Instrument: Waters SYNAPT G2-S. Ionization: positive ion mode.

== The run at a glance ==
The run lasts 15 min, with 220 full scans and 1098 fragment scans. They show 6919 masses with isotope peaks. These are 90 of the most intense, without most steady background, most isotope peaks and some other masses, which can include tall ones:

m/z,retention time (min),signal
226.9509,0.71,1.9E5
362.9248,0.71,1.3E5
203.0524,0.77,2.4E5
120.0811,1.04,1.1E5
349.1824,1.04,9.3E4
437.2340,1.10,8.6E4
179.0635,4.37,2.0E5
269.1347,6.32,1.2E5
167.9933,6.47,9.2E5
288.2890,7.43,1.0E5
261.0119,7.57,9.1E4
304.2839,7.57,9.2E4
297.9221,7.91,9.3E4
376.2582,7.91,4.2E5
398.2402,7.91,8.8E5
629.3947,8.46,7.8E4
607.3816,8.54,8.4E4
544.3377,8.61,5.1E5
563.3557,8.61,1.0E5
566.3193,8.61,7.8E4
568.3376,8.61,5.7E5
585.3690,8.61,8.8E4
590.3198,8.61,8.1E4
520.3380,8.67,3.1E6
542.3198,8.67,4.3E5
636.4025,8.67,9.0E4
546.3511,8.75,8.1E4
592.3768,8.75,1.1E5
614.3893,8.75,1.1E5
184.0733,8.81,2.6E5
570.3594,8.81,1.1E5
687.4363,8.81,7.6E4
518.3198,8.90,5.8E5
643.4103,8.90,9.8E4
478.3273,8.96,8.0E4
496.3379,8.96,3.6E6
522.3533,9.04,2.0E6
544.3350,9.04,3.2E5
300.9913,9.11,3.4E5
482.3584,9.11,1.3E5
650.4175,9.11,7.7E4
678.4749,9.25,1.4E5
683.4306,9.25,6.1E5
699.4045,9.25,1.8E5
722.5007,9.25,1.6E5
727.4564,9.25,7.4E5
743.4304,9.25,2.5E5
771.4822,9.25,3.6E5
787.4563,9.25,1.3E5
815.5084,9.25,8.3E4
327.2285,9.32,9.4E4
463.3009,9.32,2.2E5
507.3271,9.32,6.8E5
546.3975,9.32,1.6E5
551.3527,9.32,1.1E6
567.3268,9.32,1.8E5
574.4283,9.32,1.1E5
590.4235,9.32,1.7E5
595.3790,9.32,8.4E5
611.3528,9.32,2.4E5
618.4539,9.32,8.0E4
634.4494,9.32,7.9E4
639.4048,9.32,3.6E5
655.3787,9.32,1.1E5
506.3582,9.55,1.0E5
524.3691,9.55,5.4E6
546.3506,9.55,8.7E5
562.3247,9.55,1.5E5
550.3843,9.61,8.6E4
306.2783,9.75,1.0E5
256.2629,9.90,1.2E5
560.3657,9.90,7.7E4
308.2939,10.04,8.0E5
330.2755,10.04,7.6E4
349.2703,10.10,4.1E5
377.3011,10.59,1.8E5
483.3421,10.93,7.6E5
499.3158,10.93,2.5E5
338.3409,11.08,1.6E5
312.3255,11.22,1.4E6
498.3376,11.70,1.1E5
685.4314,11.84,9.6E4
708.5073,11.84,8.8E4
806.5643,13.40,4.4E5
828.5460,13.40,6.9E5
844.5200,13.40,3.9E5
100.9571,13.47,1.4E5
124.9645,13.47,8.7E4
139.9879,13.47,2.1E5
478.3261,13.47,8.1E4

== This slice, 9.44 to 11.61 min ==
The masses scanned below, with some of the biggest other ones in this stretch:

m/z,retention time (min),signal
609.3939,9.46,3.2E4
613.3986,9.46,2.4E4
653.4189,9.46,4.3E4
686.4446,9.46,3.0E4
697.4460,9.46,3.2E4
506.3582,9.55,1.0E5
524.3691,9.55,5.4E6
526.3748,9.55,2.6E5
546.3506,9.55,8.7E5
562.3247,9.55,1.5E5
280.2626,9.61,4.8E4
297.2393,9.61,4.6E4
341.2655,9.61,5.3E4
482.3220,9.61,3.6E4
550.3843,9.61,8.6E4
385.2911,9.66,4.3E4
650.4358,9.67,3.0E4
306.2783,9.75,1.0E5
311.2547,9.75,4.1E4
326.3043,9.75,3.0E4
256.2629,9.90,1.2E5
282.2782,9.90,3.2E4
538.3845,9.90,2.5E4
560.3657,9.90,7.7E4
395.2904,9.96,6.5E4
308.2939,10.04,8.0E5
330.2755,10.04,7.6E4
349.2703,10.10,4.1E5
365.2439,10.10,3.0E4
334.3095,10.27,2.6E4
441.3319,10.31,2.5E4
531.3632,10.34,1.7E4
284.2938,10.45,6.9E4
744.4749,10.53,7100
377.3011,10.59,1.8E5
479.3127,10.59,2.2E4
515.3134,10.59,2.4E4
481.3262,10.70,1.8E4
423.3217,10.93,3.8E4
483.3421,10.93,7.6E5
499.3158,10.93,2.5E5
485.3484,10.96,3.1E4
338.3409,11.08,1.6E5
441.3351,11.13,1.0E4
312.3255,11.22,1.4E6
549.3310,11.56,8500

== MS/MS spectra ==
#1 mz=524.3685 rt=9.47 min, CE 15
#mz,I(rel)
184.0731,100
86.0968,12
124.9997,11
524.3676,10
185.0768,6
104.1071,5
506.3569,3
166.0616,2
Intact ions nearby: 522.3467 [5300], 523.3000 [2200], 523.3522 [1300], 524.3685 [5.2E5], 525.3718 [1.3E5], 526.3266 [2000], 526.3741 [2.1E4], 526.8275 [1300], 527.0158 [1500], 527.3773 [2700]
Level 3: LPC 18:0 | C26H54NO7P | [M+H]+.
Assigned peaks: 86.0968 C5H12N+; 104.1071 C5H14NO+; 124.9997 C2H6O4P+; 184.0731 C5H15NO4P+; 524.3676 precursor

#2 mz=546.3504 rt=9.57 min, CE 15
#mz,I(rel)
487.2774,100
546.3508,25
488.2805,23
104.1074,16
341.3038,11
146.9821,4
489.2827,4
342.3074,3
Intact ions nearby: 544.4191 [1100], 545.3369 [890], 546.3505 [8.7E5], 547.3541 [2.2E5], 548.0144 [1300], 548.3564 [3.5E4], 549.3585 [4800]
Appears at about the same time as scan 1, and the two masses fit one molecule, C26H54NO7P, as [M+H]+ there and [M+Na]+ here. The ion is then C26H54NNaO7P+.

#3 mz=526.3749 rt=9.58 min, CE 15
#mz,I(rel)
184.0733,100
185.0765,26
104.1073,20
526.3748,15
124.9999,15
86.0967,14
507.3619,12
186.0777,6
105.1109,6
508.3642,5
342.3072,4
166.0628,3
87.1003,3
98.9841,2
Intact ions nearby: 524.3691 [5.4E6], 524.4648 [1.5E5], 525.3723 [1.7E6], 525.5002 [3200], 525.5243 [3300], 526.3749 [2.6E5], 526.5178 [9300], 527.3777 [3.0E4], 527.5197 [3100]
Ion formula C26H55NO7P+; adduct and structure open. (p = 0.91) Likely class: Glycerophospholipids. The selected precursor is its M+2 isotope peak.

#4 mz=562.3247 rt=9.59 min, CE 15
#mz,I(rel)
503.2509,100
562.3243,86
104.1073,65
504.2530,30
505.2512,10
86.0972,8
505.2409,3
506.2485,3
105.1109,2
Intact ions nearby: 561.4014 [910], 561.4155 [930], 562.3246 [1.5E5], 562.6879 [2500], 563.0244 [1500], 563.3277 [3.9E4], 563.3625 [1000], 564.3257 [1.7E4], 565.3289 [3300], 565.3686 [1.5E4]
Comes out with scan 1, and the two masses fit one molecule, C26H54NO7P, as [M+H]+ there and [M+K]+ here. Without that clue: Unknown.

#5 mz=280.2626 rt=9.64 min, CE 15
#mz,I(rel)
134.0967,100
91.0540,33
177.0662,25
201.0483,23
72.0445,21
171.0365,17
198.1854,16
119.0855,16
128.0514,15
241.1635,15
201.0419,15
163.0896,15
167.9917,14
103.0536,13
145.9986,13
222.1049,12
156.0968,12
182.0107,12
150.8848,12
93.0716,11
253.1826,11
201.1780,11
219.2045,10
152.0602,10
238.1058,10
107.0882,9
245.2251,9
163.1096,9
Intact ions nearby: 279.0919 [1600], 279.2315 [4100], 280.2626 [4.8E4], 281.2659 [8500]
Best ion formula, uncertain: C18H34NO+. Much of the strong signal is not assigned to this ion.

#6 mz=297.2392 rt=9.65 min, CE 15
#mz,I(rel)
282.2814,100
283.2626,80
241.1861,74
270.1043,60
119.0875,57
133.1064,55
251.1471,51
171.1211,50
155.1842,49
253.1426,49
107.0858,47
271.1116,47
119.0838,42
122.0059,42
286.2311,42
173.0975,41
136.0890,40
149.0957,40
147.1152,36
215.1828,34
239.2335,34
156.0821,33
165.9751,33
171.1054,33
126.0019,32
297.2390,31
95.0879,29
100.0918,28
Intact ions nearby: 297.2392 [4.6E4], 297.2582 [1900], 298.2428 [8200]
No annotation.

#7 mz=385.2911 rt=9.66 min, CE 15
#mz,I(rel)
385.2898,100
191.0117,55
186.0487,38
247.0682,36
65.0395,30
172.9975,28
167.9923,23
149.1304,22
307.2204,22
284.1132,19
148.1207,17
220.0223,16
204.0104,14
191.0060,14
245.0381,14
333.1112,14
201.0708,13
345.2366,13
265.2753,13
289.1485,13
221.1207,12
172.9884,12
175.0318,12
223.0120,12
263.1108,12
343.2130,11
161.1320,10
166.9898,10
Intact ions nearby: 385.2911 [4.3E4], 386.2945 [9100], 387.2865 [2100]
Unassigned.

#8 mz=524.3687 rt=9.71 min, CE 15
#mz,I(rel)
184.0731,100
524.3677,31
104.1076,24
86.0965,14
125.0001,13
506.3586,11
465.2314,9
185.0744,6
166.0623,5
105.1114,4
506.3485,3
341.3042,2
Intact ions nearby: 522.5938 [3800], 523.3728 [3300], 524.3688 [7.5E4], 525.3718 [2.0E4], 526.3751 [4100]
LPC 18:0, C26H54NO7P, [M+H]+; lysophosphatidylcholine by its class-specific fragments. The spectrum gives chain length, not branching or attachment site.
Assigned peaks: 86.0965 C5H12N+; 104.1076 C5H14NO+; 125.0001 C2H6O4P+; 184.0731 C5H15NO4P+; 524.3677 precursor

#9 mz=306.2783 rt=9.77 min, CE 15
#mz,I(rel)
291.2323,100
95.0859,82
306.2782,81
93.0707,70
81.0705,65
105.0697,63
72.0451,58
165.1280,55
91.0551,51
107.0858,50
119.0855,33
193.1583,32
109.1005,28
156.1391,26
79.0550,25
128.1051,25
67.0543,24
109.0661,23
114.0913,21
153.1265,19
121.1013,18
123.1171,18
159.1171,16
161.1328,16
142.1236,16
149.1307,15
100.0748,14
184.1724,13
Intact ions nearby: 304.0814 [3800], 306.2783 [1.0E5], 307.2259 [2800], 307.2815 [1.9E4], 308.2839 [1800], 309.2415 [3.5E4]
Not annotated.

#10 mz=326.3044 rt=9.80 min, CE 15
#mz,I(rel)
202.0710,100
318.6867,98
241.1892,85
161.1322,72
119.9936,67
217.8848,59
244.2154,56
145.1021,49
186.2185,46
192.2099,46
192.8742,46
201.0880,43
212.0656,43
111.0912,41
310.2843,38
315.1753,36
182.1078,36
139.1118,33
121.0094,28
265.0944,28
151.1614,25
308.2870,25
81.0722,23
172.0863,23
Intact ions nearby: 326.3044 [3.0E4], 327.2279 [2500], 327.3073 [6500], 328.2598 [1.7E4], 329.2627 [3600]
Ion formula C20H40NO2+; adduct and structure open. Much of the strong signal is not assigned to this ion.

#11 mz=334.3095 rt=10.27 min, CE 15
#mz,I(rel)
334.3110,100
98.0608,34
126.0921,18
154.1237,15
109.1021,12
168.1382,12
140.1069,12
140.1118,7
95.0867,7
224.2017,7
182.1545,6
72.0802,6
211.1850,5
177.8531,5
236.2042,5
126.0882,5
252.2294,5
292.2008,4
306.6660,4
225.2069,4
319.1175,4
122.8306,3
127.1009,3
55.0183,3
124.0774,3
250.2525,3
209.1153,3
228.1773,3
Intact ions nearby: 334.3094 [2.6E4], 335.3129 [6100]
Ion formula C22H40NO+; adduct and structure open. (p = 0.94). Likely class: Pyrrolidines.
Assigned peaks: 55.0183 C3H3O+; 72.0802 C4H10N+; 95.0867 C7H11+; 98.0608 C5H8NO+; 109.1021 C8H13+; 126.0921 C7H12NO+; 140.1069 C8H14NO+; 154.1237 C9H16NO+; 168.1382 C10H18NO+; 182.1545 C11H20NO+; 224.2017 C14H26NO+; 334.3110 precursor

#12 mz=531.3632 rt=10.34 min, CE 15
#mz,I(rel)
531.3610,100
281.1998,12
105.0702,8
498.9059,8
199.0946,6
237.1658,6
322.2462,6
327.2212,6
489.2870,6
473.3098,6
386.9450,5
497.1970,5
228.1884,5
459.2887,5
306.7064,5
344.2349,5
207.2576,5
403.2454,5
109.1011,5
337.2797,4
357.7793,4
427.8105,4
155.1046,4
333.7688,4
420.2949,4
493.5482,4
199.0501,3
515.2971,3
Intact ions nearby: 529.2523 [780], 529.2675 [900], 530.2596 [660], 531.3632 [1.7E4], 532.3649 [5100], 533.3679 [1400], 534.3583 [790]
No annotation.

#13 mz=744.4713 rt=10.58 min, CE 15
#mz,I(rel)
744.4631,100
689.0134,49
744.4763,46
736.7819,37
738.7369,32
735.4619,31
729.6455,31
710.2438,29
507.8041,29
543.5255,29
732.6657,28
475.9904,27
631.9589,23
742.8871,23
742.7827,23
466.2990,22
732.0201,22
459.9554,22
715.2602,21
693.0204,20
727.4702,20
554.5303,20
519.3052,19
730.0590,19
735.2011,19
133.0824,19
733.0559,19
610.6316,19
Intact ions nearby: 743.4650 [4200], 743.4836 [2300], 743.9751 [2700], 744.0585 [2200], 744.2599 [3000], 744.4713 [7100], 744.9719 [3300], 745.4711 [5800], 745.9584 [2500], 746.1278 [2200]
Likely multiply charged ion. This ion alone may not settle the call. (p = 0.90) The spectrum may be mixed.

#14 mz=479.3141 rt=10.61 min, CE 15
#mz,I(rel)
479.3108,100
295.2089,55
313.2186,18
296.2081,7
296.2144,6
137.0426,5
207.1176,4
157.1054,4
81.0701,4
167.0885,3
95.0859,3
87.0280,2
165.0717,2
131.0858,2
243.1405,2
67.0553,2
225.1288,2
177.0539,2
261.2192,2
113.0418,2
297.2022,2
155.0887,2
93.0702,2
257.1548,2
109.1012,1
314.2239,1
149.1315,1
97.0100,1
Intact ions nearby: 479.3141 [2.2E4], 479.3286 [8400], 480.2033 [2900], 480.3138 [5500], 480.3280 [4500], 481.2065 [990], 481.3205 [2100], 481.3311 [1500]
No confident match or formula.

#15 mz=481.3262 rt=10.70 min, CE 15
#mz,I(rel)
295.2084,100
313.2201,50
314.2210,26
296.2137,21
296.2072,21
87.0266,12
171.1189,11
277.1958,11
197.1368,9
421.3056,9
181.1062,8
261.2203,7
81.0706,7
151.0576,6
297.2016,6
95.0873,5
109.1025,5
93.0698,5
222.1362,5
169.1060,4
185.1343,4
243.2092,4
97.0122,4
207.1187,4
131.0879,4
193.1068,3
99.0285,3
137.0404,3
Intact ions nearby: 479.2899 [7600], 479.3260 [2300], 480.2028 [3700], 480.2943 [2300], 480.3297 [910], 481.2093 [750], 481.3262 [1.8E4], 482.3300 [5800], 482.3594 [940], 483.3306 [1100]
Unassigned.

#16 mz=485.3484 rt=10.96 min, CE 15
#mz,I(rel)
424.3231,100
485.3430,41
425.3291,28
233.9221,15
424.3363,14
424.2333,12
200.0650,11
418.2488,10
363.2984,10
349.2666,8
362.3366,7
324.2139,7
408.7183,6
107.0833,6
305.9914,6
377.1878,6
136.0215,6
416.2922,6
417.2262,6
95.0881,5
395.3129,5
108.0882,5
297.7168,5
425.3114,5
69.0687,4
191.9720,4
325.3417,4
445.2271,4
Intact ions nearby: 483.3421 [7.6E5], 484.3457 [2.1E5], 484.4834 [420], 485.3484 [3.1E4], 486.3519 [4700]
Best ion formula, uncertain: C29H48NaO4+. The selected precursor is its M+2 isotope peak.

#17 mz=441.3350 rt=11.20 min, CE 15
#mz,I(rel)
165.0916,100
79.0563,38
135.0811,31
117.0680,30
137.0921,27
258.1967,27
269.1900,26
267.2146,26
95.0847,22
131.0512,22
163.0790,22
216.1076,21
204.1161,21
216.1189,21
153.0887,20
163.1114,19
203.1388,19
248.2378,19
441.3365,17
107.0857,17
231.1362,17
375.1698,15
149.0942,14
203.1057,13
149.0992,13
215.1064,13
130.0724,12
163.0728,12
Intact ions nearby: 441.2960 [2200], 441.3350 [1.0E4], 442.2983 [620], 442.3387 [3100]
Likely formula C29H44O3 ([M+H]+, ion C29H45O3+).

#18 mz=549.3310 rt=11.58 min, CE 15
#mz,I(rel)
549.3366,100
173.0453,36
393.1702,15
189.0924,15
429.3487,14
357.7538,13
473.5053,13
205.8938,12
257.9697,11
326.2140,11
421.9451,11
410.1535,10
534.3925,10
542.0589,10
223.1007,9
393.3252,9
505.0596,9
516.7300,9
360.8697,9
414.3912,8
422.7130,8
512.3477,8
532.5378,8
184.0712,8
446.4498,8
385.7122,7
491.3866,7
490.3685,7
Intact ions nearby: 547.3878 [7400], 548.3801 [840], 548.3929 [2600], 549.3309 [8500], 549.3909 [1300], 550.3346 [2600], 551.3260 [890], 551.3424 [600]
Tentative formulas, best first: C33H45N2O5+, score 0.12.

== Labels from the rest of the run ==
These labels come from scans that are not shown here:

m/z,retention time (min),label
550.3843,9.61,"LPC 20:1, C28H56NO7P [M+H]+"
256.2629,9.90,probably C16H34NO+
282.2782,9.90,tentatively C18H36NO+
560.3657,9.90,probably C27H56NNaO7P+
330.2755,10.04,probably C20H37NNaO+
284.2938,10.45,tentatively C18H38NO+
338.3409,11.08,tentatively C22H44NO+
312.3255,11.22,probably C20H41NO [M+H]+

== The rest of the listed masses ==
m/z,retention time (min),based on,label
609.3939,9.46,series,"probably an ethoxylated polymer, one of a series with steps of C2H4O"
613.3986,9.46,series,"probably an ethoxylated polymer, one of a series with steps of C2H4O"
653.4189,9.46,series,"probably an ethoxylated polymer, one of a series with steps of C2H4O"
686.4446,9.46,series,"probably an ethoxylated polymer, one of a series with steps of C2H4O"
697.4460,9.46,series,"probably an ethoxylated polymer, one of a series with steps of C2H4O"
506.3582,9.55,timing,probably [M+H-H2O]+ of the molecule that gives 524.3691 (LPC 18:0)
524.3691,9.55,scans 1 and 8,"LPC 18:0, C26H54NO7P [M+H]+"
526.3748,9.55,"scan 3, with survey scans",probably an isotope peak of 524.3691
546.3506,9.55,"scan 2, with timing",probably [M+Na]+ of the molecule that gives 524.3691 (LPC 18:0)
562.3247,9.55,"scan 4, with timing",probably [M+K]+ of the molecule that gives 524.3691 (LPC 18:0)
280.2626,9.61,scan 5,tentatively C18H34NO+ (the spectrum may be mixed)
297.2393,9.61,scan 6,unlabelled
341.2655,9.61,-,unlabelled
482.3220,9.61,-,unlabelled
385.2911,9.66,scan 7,unlabelled
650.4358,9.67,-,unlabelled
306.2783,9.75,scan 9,unlabelled
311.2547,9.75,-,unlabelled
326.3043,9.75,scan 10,probably C20H40NO2+ (the spectrum may be mixed)
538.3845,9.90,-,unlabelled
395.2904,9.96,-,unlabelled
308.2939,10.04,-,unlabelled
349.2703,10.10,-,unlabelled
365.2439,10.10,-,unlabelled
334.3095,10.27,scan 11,C22H40NO+
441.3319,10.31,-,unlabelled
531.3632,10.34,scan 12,unlabelled
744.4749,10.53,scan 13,probably a multiply charged ion
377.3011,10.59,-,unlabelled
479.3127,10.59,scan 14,unlabelled
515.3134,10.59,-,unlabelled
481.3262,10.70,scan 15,unlabelled
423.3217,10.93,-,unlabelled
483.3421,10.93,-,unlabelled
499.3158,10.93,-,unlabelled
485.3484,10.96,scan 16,perhaps an isotope peak of C29H48NaO4+
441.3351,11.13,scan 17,probably C29H44O3 [M+H]+
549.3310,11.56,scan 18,unlabelled

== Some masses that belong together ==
- At 9.55 min, 4 masses probably come from one molecule, LPC 18:0 (C26H54NO7P): 524.3691 [M+H]+, 546.3506 [M+Na]+, 562.3247 [M+K]+ and 506.3582 [M+H-H2O]+.